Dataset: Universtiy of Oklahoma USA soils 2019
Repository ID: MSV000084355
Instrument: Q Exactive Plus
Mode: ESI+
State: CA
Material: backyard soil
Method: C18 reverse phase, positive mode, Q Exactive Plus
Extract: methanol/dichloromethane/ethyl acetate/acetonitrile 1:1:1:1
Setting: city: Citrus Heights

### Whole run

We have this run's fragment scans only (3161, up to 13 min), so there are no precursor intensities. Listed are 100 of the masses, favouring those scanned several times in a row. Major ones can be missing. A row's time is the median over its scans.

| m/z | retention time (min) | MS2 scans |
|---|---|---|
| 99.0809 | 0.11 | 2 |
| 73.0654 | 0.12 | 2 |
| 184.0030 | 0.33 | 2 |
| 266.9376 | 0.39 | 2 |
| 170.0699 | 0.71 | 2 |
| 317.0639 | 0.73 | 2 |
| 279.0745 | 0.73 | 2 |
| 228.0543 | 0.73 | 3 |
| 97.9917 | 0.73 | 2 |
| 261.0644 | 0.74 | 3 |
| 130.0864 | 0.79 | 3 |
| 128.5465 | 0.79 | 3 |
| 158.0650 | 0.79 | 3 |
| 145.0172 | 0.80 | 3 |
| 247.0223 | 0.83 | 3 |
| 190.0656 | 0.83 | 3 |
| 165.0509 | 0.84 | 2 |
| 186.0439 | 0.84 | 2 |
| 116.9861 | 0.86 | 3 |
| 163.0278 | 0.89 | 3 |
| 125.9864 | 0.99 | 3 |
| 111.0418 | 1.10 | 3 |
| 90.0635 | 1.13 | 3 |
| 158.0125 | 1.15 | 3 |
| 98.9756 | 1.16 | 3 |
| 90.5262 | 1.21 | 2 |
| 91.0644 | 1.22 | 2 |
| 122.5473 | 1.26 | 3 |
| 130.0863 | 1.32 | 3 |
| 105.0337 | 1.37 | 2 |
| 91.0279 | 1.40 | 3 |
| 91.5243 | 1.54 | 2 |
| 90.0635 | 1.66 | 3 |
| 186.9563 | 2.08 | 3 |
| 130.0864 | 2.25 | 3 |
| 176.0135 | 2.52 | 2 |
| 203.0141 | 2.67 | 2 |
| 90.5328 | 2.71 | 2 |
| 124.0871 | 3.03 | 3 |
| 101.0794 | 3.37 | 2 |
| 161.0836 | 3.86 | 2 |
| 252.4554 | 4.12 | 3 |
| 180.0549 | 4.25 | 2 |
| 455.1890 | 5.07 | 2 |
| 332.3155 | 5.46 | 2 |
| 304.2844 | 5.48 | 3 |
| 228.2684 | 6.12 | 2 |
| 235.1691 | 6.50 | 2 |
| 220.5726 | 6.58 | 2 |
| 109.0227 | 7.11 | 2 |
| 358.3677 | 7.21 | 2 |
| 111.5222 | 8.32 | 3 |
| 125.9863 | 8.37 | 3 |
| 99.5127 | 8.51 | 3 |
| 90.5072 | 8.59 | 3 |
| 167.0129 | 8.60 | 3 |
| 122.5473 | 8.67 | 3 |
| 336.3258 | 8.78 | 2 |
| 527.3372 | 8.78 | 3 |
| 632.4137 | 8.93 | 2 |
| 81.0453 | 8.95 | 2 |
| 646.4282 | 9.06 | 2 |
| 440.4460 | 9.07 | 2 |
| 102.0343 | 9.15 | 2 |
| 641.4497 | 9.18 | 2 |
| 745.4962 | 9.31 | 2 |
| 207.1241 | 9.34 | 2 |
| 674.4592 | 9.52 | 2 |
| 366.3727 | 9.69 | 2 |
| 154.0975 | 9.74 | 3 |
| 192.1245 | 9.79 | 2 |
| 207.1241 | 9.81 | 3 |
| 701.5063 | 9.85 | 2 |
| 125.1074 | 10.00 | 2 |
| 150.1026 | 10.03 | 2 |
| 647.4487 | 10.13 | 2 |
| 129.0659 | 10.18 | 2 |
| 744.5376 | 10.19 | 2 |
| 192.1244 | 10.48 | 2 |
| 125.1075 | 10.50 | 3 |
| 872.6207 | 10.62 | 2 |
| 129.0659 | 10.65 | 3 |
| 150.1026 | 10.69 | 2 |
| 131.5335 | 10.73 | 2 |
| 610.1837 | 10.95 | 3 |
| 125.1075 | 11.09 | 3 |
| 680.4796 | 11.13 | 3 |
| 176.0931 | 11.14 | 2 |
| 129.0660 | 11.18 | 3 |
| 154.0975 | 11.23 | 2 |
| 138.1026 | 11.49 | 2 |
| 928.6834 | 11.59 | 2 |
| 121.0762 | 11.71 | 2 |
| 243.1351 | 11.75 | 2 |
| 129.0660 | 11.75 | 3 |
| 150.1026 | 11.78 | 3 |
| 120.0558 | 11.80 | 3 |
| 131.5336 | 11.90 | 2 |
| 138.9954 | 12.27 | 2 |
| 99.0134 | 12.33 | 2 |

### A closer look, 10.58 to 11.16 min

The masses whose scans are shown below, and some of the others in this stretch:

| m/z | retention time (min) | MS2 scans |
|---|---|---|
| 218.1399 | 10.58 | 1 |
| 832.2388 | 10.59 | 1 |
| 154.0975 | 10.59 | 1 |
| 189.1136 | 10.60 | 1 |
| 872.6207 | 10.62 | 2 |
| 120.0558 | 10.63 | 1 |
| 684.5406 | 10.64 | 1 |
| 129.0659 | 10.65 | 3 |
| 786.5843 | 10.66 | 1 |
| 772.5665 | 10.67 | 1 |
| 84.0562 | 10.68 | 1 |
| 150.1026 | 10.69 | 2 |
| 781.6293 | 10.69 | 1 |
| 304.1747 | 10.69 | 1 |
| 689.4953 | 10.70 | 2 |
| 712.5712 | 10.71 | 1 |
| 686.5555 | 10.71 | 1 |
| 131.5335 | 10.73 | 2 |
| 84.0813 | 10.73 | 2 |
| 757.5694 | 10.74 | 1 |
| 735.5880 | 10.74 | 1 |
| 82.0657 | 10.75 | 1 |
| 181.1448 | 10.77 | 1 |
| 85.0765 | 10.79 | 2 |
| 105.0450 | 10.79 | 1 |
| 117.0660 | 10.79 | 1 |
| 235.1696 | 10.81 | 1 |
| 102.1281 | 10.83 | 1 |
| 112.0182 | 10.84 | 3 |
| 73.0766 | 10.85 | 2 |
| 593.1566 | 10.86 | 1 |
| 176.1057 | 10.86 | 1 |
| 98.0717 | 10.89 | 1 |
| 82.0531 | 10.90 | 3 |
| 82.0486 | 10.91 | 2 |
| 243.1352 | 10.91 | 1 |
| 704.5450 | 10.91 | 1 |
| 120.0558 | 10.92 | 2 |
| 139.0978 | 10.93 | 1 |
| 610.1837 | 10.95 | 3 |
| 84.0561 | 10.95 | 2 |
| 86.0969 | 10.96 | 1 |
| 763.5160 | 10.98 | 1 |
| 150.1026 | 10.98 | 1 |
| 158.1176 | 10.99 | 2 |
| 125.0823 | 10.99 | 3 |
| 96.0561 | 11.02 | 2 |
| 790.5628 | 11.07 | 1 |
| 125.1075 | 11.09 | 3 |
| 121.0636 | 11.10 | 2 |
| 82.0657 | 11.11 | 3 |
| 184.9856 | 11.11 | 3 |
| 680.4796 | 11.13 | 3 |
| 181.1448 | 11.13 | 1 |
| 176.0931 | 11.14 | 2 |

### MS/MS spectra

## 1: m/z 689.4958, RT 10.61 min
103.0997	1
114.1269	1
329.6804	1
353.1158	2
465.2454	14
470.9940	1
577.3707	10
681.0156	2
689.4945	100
Candidate ion formulas, none certain: C39H70NaO8+ 0.20.

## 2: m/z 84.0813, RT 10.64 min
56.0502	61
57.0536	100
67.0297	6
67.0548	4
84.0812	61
C5H10N+; most likely C5H9N as [M+H]+. No structure assigned.

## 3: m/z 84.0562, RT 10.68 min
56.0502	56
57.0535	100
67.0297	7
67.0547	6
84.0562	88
Fragments with one fitting formula: 67.0547 C5H7+, 67.0297 C3H3N2+, 56.0502 C3H6N+.

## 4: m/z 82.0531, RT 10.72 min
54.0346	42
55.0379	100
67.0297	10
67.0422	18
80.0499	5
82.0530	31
Fragments with one fitting formula: 67.0297 C3H3N2+, 54.0346 C3H4N+.

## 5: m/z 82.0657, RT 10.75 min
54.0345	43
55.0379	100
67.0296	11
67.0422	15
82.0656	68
C5H8N+; most likely C5H7N as [M+H]+. No structure assigned.

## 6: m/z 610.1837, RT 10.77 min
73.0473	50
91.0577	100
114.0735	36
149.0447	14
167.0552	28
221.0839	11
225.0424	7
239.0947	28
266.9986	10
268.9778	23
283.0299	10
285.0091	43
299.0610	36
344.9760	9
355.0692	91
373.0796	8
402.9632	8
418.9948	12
Reads as siloxane background ion. Confidence 0.95.

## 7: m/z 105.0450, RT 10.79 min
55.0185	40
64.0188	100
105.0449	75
Tentative composition C6H5N2+. A better scan would help confirm this. Confidence 0.89.
Peaks:
64.0188 = C4H2N+ loss of C2H3N
105.0449 = C6H5N2+ (precursor)

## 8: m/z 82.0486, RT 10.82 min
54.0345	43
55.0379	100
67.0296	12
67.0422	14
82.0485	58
Neutral losses: HCN to 55.0379.

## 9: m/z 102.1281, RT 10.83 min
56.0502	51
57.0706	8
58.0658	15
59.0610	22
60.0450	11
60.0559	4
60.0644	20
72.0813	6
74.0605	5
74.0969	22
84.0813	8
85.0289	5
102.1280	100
Composition C6H16N+; not identified further.

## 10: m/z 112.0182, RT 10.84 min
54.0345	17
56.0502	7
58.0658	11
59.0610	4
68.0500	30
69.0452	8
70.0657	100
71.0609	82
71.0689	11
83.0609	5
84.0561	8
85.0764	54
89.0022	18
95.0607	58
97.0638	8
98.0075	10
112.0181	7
No confident match or formula.

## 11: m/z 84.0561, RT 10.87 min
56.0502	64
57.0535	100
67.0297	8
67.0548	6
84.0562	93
Fragments with one fitting formula: 67.0548 C5H7+, 67.0297 C3H3N2+, 56.0502 C3H6N+.

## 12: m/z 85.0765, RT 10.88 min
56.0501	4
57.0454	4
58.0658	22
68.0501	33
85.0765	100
C4H9N2+; most likely C4H8N2 as [M+H]+. No structure assigned. Confidence 0.71.
Candidates for C4H8N2 [M+H]+, with the chance of each:
4-aminobutanenitrile, N#CCCCN, p=0.06
2-methylpropane-1,3-diimine, CC(C=N)C=N, p=0.04
other, p=0.90
Peaks:
56.0501 = C3H6N+ loss of CH3N
57.0454 = C2H5N2+ loss of C2H4
58.0658 = C3H8N+ loss of HCN
68.0501 = C4H6N+ loss of NH3
85.0765 = C4H9N2+ (precursor)

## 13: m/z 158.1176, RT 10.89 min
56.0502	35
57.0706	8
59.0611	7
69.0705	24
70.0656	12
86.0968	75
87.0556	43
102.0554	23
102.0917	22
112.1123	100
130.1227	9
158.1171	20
C8H16NO2+; most likely C8H15NO2 as [M+H]+. No structure assigned. Confidence 0.87.
Candidates for C8H15NO2 [M+H]+, with the chance of each:
2-(ethenylamino)-4-methylpentanoic acid, C=CNC(CC(C)C)C(=O)O, p=0.13
2-methyl-4-(2-methylpropyl)-1,3-oxazolidin-5-one, CC(C)CC1NC(C)OC1=O, p=0.04
other, p=0.83
Peaks:
56.0502 = C3H6N+ loss of C5H10O2
57.0706 = C4H9+ loss of C4H7NO2
69.0705 = C5H9+ loss of C3H7NO2
70.0656 = C4H8N+ loss of C4H8O2
86.0968 = C5H12N+ loss of C3H4O2
102.0554 = C4H8NO2+ loss of C4H8
102.0917 = C5H12NO+ loss of C3H4O
112.1123 = C7H14N+ loss of CH2O2
130.1227 = C7H16NO+ loss of CO
158.1171 = C8H16NO2+ (precursor)

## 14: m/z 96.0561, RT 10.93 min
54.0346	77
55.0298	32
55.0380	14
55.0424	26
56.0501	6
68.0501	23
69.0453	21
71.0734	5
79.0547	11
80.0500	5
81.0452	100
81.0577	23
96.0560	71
Tentative composition C4H6N3+.

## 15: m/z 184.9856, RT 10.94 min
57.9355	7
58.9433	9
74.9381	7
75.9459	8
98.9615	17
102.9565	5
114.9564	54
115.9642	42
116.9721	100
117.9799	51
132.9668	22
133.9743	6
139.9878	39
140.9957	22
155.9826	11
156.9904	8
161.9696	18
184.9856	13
Reads as inorganic or metal-containing ion. Confidence 0.80.

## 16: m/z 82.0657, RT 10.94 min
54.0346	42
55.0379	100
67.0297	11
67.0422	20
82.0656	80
C5H8N+; most likely C5H7N as [M+H]+. No structure assigned.

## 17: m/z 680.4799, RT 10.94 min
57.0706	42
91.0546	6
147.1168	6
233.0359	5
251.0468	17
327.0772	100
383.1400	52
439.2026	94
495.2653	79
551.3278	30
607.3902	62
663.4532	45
Likely Tris(2,4-di-tert-butylphenyl)phosphate, CC(C)(C)c1ccc(OP(=O)(Oc2ccc(C(C)(C)C)cc2C(C)(C)C)Oc2ccc(C(C)(C)C)cc2C(C)(C)C)c(C(C)(C)C)c1 (C42H63O4P, [M+NH4]+). Confidence 0.71. Likely class: Organic phosphoric acids and derivatives.
Candidates for C42H63O4P [M+NH4]+, with the chance of each:
Tris(2,4-di-tert-butylphenyl)phosphate, CC(C)(C)c1ccc(OP(=O)(Oc2ccc(C(C)(C)C)cc2C(C)(C)C)Oc2ccc(C(C)(C)C)cc2C(C)(C)C)c(C(C)(C)C)c1, p=0.71
other, p=0.29
Peaks:
57.0706 = C4H9+
91.0546 = C7H7+
147.1168 = C11H15+
233.0359 = C12H10O3P+
251.0468 = C12H12O4P+
327.0772 = C18H16O4P+
383.1400 = C22H24O4P+
439.2026 = C26H32O4P+
495.2653 = C30H40O4P+ loss of C12H27N
551.3278 = C34H48O4P+ loss of C8H19N
607.3902 = C38H56O4P+ loss of C4H11N
663.4532 = C42H64O4P+ loss of NH3

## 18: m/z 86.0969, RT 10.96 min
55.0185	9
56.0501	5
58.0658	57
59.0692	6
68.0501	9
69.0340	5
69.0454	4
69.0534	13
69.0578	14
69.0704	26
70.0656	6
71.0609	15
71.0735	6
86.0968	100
C5H12N+; most likely C5H11N as [M+H]+. No structure assigned. Confidence 0.78.
Candidates for C5H11N [M+H]+, with the chance of each:
pentan-3-imine, CCC(=N)CC, p=0.06
pentan-2-imine, CCCC(C)=N, p=0.04
other, p=0.90
Peaks:
56.0501 = C3H6N+ loss of C2H6
58.0658 = C3H8N+ loss of C2H4
69.0704 = C5H9+ loss of NH3
70.0656 = C4H8N+ loss of CH4
86.0968 = C5H12N+ (precursor)

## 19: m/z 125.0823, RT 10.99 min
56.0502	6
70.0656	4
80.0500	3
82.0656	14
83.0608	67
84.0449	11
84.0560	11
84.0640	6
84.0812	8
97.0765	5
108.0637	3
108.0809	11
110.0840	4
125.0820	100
Fragments with one fitting formula: 108.0809 C7H10N+, 97.0765 C5H9N2+, 84.0812 C5H10N+, 84.0449 C4H6NO+, 83.0608 C4H7N2+, 82.0656 C5H8N+, 70.0656 C4H8N+, 56.0502 C3H6N+. Candidate ion formulas, none certain: C5H9N4+ 0.45.

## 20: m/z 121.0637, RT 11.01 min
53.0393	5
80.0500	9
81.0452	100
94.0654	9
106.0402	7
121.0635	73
Fragments with one fitting formula: 106.0402 C5H4N3+, 81.0452 C4H5N2+, 80.0500 C5H6N+.

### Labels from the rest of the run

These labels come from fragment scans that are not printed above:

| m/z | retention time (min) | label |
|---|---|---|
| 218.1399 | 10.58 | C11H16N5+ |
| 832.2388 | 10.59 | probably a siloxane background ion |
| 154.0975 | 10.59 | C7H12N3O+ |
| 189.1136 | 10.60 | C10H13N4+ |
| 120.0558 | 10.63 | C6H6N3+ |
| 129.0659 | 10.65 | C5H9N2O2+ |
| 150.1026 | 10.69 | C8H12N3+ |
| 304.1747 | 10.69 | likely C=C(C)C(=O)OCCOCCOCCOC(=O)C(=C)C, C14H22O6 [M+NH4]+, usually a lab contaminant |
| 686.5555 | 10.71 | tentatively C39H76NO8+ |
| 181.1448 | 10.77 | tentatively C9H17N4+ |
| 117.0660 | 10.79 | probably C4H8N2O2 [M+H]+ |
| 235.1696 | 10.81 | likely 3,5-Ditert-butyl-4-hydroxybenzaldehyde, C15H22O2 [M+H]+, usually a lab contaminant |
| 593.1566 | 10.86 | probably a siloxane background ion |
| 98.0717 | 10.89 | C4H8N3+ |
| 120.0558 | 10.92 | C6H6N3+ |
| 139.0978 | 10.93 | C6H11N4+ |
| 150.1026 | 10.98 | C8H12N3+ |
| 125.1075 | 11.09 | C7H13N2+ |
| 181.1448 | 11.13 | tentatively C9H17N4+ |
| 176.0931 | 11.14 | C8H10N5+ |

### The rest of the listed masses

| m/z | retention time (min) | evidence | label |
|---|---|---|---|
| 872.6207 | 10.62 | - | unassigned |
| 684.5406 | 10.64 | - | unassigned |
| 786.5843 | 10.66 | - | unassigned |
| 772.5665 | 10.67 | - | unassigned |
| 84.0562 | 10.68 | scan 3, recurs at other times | unassigned (perhaps background, or a peak's tail) |
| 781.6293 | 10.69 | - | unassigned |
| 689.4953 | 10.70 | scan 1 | unassigned |
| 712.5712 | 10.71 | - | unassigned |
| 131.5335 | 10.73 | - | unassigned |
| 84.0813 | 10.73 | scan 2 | probably C5H9N [M+H]+ |
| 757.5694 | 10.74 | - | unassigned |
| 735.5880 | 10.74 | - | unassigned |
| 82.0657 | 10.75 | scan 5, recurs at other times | probably C5H7N [M+H]+ (perhaps background, or a peak's tail) |
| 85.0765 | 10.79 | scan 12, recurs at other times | probably C4H8N2 [M+H]+ (perhaps background, or a peak's tail) |
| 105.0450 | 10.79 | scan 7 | tentatively C6H5N2+ |
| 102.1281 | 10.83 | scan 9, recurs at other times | probably C6H16N+ (perhaps background, or a peak's tail) |
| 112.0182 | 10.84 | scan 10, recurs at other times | unassigned (perhaps background, or a peak's tail) |
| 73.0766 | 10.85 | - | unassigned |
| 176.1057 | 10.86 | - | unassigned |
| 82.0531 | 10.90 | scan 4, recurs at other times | unassigned (perhaps background, or a peak's tail) |
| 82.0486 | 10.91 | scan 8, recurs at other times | unassigned (perhaps background, or a peak's tail) |
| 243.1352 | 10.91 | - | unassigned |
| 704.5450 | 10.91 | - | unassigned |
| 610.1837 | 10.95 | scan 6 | probably a siloxane background ion |
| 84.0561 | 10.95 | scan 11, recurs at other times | unassigned (perhaps background, or a peak's tail) |
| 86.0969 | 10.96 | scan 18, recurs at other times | probably C5H11N [M+H]+ (perhaps background, or a peak's tail) |
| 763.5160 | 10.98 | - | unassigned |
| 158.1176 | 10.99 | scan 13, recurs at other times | probably C8H15NO2 [M+H]+ (perhaps background, or a peak's tail) |
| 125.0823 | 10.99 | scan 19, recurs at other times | unassigned (perhaps background, or a peak's tail) |
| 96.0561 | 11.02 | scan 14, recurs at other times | tentatively C4H6N3+ (perhaps background, or a peak's tail) |
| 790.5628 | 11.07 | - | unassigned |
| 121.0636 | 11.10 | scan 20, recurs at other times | unassigned (perhaps background, or a peak's tail) |
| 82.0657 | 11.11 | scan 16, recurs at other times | probably C5H7N [M+H]+ (perhaps background, or a peak's tail) |
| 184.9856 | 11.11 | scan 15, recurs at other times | probably an inorganic or metal-containing ion (perhaps background, or a peak's tail) |
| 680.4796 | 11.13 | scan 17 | likely Tris(2,4-di-tert-butylphenyl)phosphate, C42H63O4P [M+NH4]+, usually a lab contaminant |